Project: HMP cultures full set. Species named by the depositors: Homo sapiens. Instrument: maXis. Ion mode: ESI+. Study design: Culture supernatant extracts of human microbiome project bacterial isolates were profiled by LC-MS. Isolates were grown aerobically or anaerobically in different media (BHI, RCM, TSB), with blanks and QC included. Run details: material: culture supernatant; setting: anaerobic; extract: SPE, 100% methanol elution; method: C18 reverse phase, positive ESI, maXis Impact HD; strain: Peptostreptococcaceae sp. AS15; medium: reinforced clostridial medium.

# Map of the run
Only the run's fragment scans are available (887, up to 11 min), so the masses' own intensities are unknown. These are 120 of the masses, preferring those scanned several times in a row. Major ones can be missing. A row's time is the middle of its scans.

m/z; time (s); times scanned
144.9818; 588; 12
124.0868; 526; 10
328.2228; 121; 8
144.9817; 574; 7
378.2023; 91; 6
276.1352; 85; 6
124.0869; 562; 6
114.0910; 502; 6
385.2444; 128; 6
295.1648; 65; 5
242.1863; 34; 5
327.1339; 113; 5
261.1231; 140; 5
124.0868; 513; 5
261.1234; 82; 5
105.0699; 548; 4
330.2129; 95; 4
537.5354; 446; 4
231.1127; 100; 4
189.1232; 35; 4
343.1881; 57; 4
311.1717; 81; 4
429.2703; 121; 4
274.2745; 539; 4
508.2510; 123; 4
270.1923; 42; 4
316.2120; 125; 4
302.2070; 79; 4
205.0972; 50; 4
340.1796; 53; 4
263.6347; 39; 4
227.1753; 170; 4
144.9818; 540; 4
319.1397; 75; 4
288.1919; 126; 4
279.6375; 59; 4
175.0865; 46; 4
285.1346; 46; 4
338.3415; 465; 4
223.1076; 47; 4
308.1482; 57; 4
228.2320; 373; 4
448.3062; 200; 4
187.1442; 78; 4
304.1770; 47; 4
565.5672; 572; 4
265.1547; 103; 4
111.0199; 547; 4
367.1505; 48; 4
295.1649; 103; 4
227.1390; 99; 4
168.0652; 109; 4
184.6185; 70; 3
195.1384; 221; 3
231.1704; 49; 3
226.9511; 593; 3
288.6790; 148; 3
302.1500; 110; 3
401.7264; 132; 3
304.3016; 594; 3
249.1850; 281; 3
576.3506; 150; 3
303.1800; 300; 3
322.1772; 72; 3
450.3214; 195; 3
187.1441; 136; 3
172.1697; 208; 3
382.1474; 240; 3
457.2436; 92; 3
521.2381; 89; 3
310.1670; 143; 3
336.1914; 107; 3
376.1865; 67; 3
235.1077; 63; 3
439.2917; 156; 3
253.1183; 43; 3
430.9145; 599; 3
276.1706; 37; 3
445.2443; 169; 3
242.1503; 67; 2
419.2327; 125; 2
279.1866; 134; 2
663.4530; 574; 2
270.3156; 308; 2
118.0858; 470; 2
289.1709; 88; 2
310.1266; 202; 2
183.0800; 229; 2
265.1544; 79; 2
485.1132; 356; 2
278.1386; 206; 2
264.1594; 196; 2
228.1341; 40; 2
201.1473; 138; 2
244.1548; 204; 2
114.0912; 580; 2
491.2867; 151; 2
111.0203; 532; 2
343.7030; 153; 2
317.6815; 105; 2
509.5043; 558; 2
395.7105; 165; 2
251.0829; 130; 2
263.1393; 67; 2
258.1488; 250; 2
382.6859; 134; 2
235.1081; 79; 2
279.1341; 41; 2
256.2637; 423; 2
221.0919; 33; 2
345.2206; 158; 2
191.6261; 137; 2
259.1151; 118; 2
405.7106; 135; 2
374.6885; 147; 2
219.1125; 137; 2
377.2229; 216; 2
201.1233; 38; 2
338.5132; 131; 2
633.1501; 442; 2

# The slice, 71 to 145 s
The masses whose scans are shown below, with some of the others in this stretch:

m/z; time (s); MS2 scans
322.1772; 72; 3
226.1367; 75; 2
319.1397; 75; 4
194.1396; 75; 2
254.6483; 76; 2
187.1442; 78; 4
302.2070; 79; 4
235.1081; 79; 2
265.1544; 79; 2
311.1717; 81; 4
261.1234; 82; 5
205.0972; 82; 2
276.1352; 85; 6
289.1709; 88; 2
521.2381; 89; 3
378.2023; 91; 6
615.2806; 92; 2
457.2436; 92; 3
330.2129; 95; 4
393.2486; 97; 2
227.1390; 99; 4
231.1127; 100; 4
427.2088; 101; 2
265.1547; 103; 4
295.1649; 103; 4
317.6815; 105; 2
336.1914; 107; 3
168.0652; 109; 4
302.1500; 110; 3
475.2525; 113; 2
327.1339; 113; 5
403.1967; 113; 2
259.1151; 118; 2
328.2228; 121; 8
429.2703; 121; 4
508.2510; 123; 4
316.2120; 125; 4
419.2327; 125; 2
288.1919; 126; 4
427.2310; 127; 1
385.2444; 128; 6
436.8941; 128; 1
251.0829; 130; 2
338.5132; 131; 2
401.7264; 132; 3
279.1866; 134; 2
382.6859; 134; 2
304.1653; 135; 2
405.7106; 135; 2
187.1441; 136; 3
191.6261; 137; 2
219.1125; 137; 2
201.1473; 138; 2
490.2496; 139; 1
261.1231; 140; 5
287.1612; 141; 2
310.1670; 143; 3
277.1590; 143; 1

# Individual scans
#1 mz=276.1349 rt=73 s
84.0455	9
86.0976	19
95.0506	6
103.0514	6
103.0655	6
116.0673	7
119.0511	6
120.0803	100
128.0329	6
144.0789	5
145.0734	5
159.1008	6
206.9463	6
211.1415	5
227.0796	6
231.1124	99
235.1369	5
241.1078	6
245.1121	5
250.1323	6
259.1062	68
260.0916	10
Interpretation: The ion is C14H18N3O3+. Confidence 1.00. Class: Carboxylic acids and derivatives.

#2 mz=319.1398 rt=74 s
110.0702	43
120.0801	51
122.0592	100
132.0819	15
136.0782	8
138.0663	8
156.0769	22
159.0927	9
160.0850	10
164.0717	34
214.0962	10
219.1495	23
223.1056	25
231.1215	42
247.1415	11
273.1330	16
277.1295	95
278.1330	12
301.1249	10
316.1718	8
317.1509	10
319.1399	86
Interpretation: Neutral losses: C2H2O to 277.1295, CH2O2 to 273.1330. Ion C15H19N4O4+, likely [M+H]+ of C15H18N4O4; structure open. Confidence 0.86. Class: Carboxylic acids and derivatives.
Chance of each structure for C15H18N4O4 [M+H]+: CC(=O)c1cccn1CCC(=O)NC(Cc1cnc[nH]1)C(=O)O (in silico) (17%); none of these (83%)

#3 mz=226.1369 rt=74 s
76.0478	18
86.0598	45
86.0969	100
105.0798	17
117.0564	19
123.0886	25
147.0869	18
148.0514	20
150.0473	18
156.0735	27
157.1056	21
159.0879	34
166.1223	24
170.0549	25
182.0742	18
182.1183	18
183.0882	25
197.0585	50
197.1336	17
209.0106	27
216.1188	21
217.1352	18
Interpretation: Small ions: 86.0969 C5H12N+.

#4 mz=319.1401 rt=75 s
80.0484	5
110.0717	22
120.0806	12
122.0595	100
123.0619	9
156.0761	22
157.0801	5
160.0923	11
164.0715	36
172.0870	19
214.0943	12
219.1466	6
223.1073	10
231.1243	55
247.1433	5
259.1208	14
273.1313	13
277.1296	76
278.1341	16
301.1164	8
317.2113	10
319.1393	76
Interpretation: Neutral losses: C2H2O to 277.1296. Ion C15H19N4O4+, likely [M+H]+ of C15H18N4O4; structure open. Confidence 0.88. Class: Carboxylic acids and derivatives.
Chance of each structure for C15H18N4O4 [M+H]+: CC(=O)c1cccn1CCC(=O)NC(Cc1cnc[nH]1)C(=O)O (in silico) (17%); none of these (83%)

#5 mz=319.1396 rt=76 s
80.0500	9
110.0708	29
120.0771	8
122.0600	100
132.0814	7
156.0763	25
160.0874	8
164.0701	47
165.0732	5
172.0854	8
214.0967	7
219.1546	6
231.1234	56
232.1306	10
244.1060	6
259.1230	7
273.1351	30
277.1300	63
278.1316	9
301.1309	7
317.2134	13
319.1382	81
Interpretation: Neutral losses: C2H2O to 277.1300, CH2O2 to 273.1351. Ion C15H19N4O4+, likely [M+H]+ of C15H18N4O4; structure open. Confidence 0.89. Class: Carboxylic acids and derivatives.
Chance of each structure for C15H18N4O4 [M+H]+: CC(=O)c1cccn1CCC(=O)NC(Cc1cnc[nH]1)C(=O)O (in silico) (17%); none of these (83%)

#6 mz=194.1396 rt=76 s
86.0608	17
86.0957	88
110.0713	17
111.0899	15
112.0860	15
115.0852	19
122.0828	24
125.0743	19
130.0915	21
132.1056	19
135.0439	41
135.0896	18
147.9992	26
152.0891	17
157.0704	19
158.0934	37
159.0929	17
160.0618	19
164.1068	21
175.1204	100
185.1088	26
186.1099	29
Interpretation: Ion formula probably C8H20NO4+. This scan alone may not settle the call.

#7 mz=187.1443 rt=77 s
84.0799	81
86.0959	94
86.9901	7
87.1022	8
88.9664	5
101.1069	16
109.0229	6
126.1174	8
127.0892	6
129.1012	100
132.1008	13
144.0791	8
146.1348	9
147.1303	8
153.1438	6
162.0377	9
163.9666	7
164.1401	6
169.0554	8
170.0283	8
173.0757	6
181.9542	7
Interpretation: Ion C9H19N2O2+, likely [M+H]+ of C9H18N2O2; structure open. This scan alone may not settle the call. Confidence 0.76.

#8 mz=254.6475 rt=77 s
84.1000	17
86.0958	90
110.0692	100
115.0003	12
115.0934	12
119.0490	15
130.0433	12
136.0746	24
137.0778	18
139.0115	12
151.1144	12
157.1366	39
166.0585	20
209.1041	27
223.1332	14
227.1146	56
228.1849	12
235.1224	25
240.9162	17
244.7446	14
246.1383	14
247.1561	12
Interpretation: Not annotated.

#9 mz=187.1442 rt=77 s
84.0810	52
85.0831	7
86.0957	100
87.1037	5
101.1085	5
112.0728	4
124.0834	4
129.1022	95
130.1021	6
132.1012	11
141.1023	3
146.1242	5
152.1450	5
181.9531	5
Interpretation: Assigned product ions: 129.1022 C6H13N2O+, 86.0957 C5H12N+, 84.0810 C5H10N+. Ion C9H19N2O2+, likely [M+H]+ of C9H18N2O2; structure open. Confidence 0.79.

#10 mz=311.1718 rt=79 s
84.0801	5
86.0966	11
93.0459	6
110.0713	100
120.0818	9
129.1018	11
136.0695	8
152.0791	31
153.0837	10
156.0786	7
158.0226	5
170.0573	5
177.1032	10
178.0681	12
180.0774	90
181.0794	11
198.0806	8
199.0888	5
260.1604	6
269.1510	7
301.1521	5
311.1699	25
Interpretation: Ion C14H23N4O4+, likely [M+H]+ of C14H22N4O4; structure open. Confidence 0.98. Class: Carboxylic acids and derivatives.
Chance of each structure for C14H22N4O4 [M+H]+: CCC(C)C(NC(=O)C(Cc1cnc[nH]1)NC(C)=O)C(=O)O (in silico) (8%); CC(=O)NC(Cc1cnc[nH]1)C(=O)NC(CC(C)C)C(=O)O (in silico) (6%); none of these (86%)

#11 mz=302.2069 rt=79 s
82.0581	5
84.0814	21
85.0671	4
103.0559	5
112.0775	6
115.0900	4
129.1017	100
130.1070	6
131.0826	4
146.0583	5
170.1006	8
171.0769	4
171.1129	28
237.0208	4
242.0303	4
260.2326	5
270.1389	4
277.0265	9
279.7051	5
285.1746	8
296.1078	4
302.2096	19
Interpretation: Ion C14H28N3O4+, likely [M+H]+ of C14H27N3O4; structure open. Confidence 0.84.

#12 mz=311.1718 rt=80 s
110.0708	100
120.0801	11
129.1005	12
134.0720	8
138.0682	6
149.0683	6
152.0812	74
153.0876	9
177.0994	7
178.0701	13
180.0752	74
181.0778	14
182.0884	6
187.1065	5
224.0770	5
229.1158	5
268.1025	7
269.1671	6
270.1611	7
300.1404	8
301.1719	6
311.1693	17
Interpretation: Assigned ions: 152.0812 C7H10N3O+, 110.0708 C5H8N3+. Ion C14H23N4O4+, likely [M+H]+ of C14H22N4O4; structure open. Confidence 0.98. Class: Carboxylic acids and derivatives.
Chance of each structure for C14H22N4O4 [M+H]+: CCC(C)C(NC(=O)C(Cc1cnc[nH]1)NC(C)=O)C(=O)O (in silico) (8%); CC(=O)NC(Cc1cnc[nH]1)C(=O)NC(CC(C)C)C(=O)O (in silico) (6%); COC(=O)C(NC(=O)C(Cc1cnc[nH]1)NC(C)=O)C(C)C (4%); none of these (82%)

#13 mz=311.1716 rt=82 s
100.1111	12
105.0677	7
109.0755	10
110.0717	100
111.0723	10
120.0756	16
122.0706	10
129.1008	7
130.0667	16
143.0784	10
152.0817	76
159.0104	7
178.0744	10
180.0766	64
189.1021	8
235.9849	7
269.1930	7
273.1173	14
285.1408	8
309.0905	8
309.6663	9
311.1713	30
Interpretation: Assigned ions: 180.0766 C8H10N3O2+, 152.0817 C7H10N3O+, 120.0756 C3H10N3O2+, 110.0717 C5H8N3+. Ion C14H23N4O4+, likely [M+H]+ of C14H22N4O4; structure open. Confidence 0.94.

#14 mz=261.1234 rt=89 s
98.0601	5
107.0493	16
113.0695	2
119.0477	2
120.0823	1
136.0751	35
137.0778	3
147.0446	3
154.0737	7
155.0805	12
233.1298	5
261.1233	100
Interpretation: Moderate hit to cyclo(tyrosyl-prolyl), O=C1C(Cc2ccc(O)cc2)N=C(O)C2CCCN12; C14H16N2O3 as [M+H]+. The formula is firmer than the structure. Compound class: Organic acids and derivatives / Carboxylic acids and derivatives.

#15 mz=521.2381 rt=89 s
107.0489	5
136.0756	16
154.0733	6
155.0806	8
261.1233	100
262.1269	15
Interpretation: The ion is C28H33N4O6+. Confidence 1.00. Class: Carboxylic acids and derivatives.

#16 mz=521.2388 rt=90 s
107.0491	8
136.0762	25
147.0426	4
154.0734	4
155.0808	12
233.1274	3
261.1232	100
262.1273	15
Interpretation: Fragments: 261.1232 C14H17N2O3+, 155.0808 C7H11N2O2+, 136.0762 C8H10NO+, 107.0491 C7H7O+. The ion is C28H33N4O6+. Confidence 1.00. Class: Carboxylic acids and derivatives.

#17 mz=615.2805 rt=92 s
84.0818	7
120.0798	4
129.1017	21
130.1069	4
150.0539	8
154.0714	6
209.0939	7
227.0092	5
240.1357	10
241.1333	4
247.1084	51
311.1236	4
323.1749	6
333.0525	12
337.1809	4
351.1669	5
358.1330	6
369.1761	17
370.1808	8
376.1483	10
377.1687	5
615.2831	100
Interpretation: Ion C26H43N6O9S+, likely [M+H]+ of C26H42N6O9S; structure open. Confidence 0.87. Class: Polypeptides. This scan alone may not settle the call.

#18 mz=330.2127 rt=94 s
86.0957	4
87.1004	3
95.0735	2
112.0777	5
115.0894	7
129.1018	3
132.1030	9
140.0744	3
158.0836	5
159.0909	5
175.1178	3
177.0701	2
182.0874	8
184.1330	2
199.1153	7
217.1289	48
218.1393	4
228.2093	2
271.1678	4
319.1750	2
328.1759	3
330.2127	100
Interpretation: Small ions: 86.0957 C5H12N+.

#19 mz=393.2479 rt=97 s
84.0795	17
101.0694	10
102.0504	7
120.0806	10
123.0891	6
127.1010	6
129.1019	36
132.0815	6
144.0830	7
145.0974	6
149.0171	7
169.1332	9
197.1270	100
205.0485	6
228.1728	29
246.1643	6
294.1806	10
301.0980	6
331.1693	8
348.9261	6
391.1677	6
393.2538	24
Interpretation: Ion formula probably C20H33N4O4+. This scan alone may not settle the call. Confidence 0.77.

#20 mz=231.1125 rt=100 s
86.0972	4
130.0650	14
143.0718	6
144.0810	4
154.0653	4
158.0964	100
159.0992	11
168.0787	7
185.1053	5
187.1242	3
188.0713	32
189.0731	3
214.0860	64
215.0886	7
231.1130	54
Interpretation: The precursor loses H3N (ammonia) to 214.0860. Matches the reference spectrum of Tetrahydroharman-3-carboxylic acid. Formula C13H14N2O2, ion [M+H]+, structure c1cccc2c3c([nH]c12)C(C)NC(C(=O)O)C3. Stereochemistry is not determined. (Harmala alkaloids)

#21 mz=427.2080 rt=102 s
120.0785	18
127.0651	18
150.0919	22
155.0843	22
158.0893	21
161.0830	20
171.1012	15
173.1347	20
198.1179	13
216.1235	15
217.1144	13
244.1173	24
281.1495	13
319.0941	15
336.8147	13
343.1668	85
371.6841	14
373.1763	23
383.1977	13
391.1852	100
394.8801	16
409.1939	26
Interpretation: Neutral losses: 2 H2O to 391.1852, 3 H2O to 373.1763, C6H10O4 to 281.1495. Ion formula probably C21H27N6O4+. Confidence 0.59.

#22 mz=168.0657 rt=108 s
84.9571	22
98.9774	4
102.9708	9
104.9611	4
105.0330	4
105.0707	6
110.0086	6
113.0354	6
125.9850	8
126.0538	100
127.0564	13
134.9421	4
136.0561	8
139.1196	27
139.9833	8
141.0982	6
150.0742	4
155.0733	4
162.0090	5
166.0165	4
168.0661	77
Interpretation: Neutral losses: C2H2O to 126.0538. Ion C8H10NO3+, likely [M+H]+ of C8H9NO3; structure open. Confidence 0.84.
Chance of each structure for C8H9NO3 [M+H]+: 3-Hydroxyacetaminophen, CC(=O)Nc1ccc(O)c(O)c1 (11%); N-(2,5-Dihydroxyphenyl)acetamide, CC(=O)Nc1cc(O)ccc1O (7%); none of these (82%)

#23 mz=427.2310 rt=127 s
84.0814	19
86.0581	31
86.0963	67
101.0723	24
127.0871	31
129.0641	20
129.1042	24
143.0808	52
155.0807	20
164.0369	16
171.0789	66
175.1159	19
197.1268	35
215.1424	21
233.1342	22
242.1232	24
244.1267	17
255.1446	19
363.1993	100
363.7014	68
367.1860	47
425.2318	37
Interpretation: Small ions: 143.0808 C6H11N2O2+, 127.0871 C6H11N2O+, 86.0963 C5H12N+, 84.0814 C5H10N+.

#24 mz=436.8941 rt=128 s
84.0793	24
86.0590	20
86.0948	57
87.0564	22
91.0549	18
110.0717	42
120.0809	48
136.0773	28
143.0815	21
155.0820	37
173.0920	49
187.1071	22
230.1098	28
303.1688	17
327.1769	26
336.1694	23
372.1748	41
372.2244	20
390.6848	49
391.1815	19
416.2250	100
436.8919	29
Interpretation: Small ions: 120.0809 C8H10N+, 91.0549 C7H7+, 86.0590 C4H8NO+, 84.0793 C5H10N+.

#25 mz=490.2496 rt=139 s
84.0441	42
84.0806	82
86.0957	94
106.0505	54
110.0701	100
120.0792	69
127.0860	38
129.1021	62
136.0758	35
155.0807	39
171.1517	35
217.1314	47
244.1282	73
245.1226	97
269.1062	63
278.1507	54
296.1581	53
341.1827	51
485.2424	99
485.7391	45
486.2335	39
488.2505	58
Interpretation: Small ions: 86.0957 C5H12N+, 84.0806 C5H10N+, 84.0441 C4H6NO+.

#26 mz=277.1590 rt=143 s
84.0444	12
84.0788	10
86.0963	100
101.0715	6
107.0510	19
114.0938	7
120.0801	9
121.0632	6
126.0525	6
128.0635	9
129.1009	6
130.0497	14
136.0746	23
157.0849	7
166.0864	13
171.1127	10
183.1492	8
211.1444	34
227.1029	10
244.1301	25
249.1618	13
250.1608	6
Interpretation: Small ions: 130.0497 C5H8NO3+, 101.0715 C4H9N2O+, 86.0963 C5H12N+, 84.0444 C4H6NO+. Ranked ion formulas (unconfirmed): C12H25N2O3S+ 0.13.

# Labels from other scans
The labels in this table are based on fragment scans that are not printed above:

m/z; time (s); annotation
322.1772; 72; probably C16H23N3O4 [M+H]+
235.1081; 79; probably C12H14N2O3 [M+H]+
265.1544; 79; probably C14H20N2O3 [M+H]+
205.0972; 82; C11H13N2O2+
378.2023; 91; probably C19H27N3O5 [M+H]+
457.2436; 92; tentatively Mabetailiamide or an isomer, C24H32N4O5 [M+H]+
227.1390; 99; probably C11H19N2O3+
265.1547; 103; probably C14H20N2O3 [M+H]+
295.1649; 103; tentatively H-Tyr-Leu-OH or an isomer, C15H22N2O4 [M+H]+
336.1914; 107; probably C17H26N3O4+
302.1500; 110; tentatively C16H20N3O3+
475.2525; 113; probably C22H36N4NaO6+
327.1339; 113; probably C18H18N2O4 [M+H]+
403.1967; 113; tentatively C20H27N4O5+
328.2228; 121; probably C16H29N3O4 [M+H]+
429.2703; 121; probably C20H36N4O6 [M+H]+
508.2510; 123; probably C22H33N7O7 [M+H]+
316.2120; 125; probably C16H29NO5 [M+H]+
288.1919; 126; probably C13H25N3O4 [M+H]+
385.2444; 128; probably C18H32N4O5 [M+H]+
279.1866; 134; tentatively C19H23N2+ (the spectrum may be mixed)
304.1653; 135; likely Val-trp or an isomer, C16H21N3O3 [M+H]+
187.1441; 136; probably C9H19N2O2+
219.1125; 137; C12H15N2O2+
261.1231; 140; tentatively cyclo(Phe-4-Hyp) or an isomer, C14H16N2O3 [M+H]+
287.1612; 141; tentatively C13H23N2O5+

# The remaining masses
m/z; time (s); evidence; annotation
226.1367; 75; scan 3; unknown
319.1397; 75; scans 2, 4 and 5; probably C15H18N4O4 [M+H]+
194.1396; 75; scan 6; tentatively C8H20NO4+
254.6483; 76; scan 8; unknown
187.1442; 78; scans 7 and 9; probably C9H18N2O2 [M+H]+
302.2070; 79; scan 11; probably C14H27N3O4 [M+H]+
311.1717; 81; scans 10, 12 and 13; probably C14H22N4O4 [M+H]+
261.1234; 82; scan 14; tentatively cyclo(tyrosyl-prolyl) or an isomer, C14H16N2O3 [M+H]+
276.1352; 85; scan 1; C14H18N3O3+
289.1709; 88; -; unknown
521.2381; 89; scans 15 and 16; C28H33N4O6+
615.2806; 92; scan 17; probably C26H42N6O9S [M+H]+
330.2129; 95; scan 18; unknown
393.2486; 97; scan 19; tentatively C20H33N4O4+
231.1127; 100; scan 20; putatively Tetrahydroharman-3-carboxylic acid, C13H14N2O2 [M+H]+
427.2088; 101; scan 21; tentatively C21H27N6O4+
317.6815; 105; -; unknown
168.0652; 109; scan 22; probably C8H9NO3 [M+H]+
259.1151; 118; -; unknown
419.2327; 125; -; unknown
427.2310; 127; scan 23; unknown
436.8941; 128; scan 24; unknown
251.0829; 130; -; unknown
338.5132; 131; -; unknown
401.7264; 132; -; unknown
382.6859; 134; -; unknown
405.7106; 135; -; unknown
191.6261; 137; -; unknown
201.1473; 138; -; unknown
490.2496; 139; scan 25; unknown
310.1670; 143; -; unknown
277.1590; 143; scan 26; unknown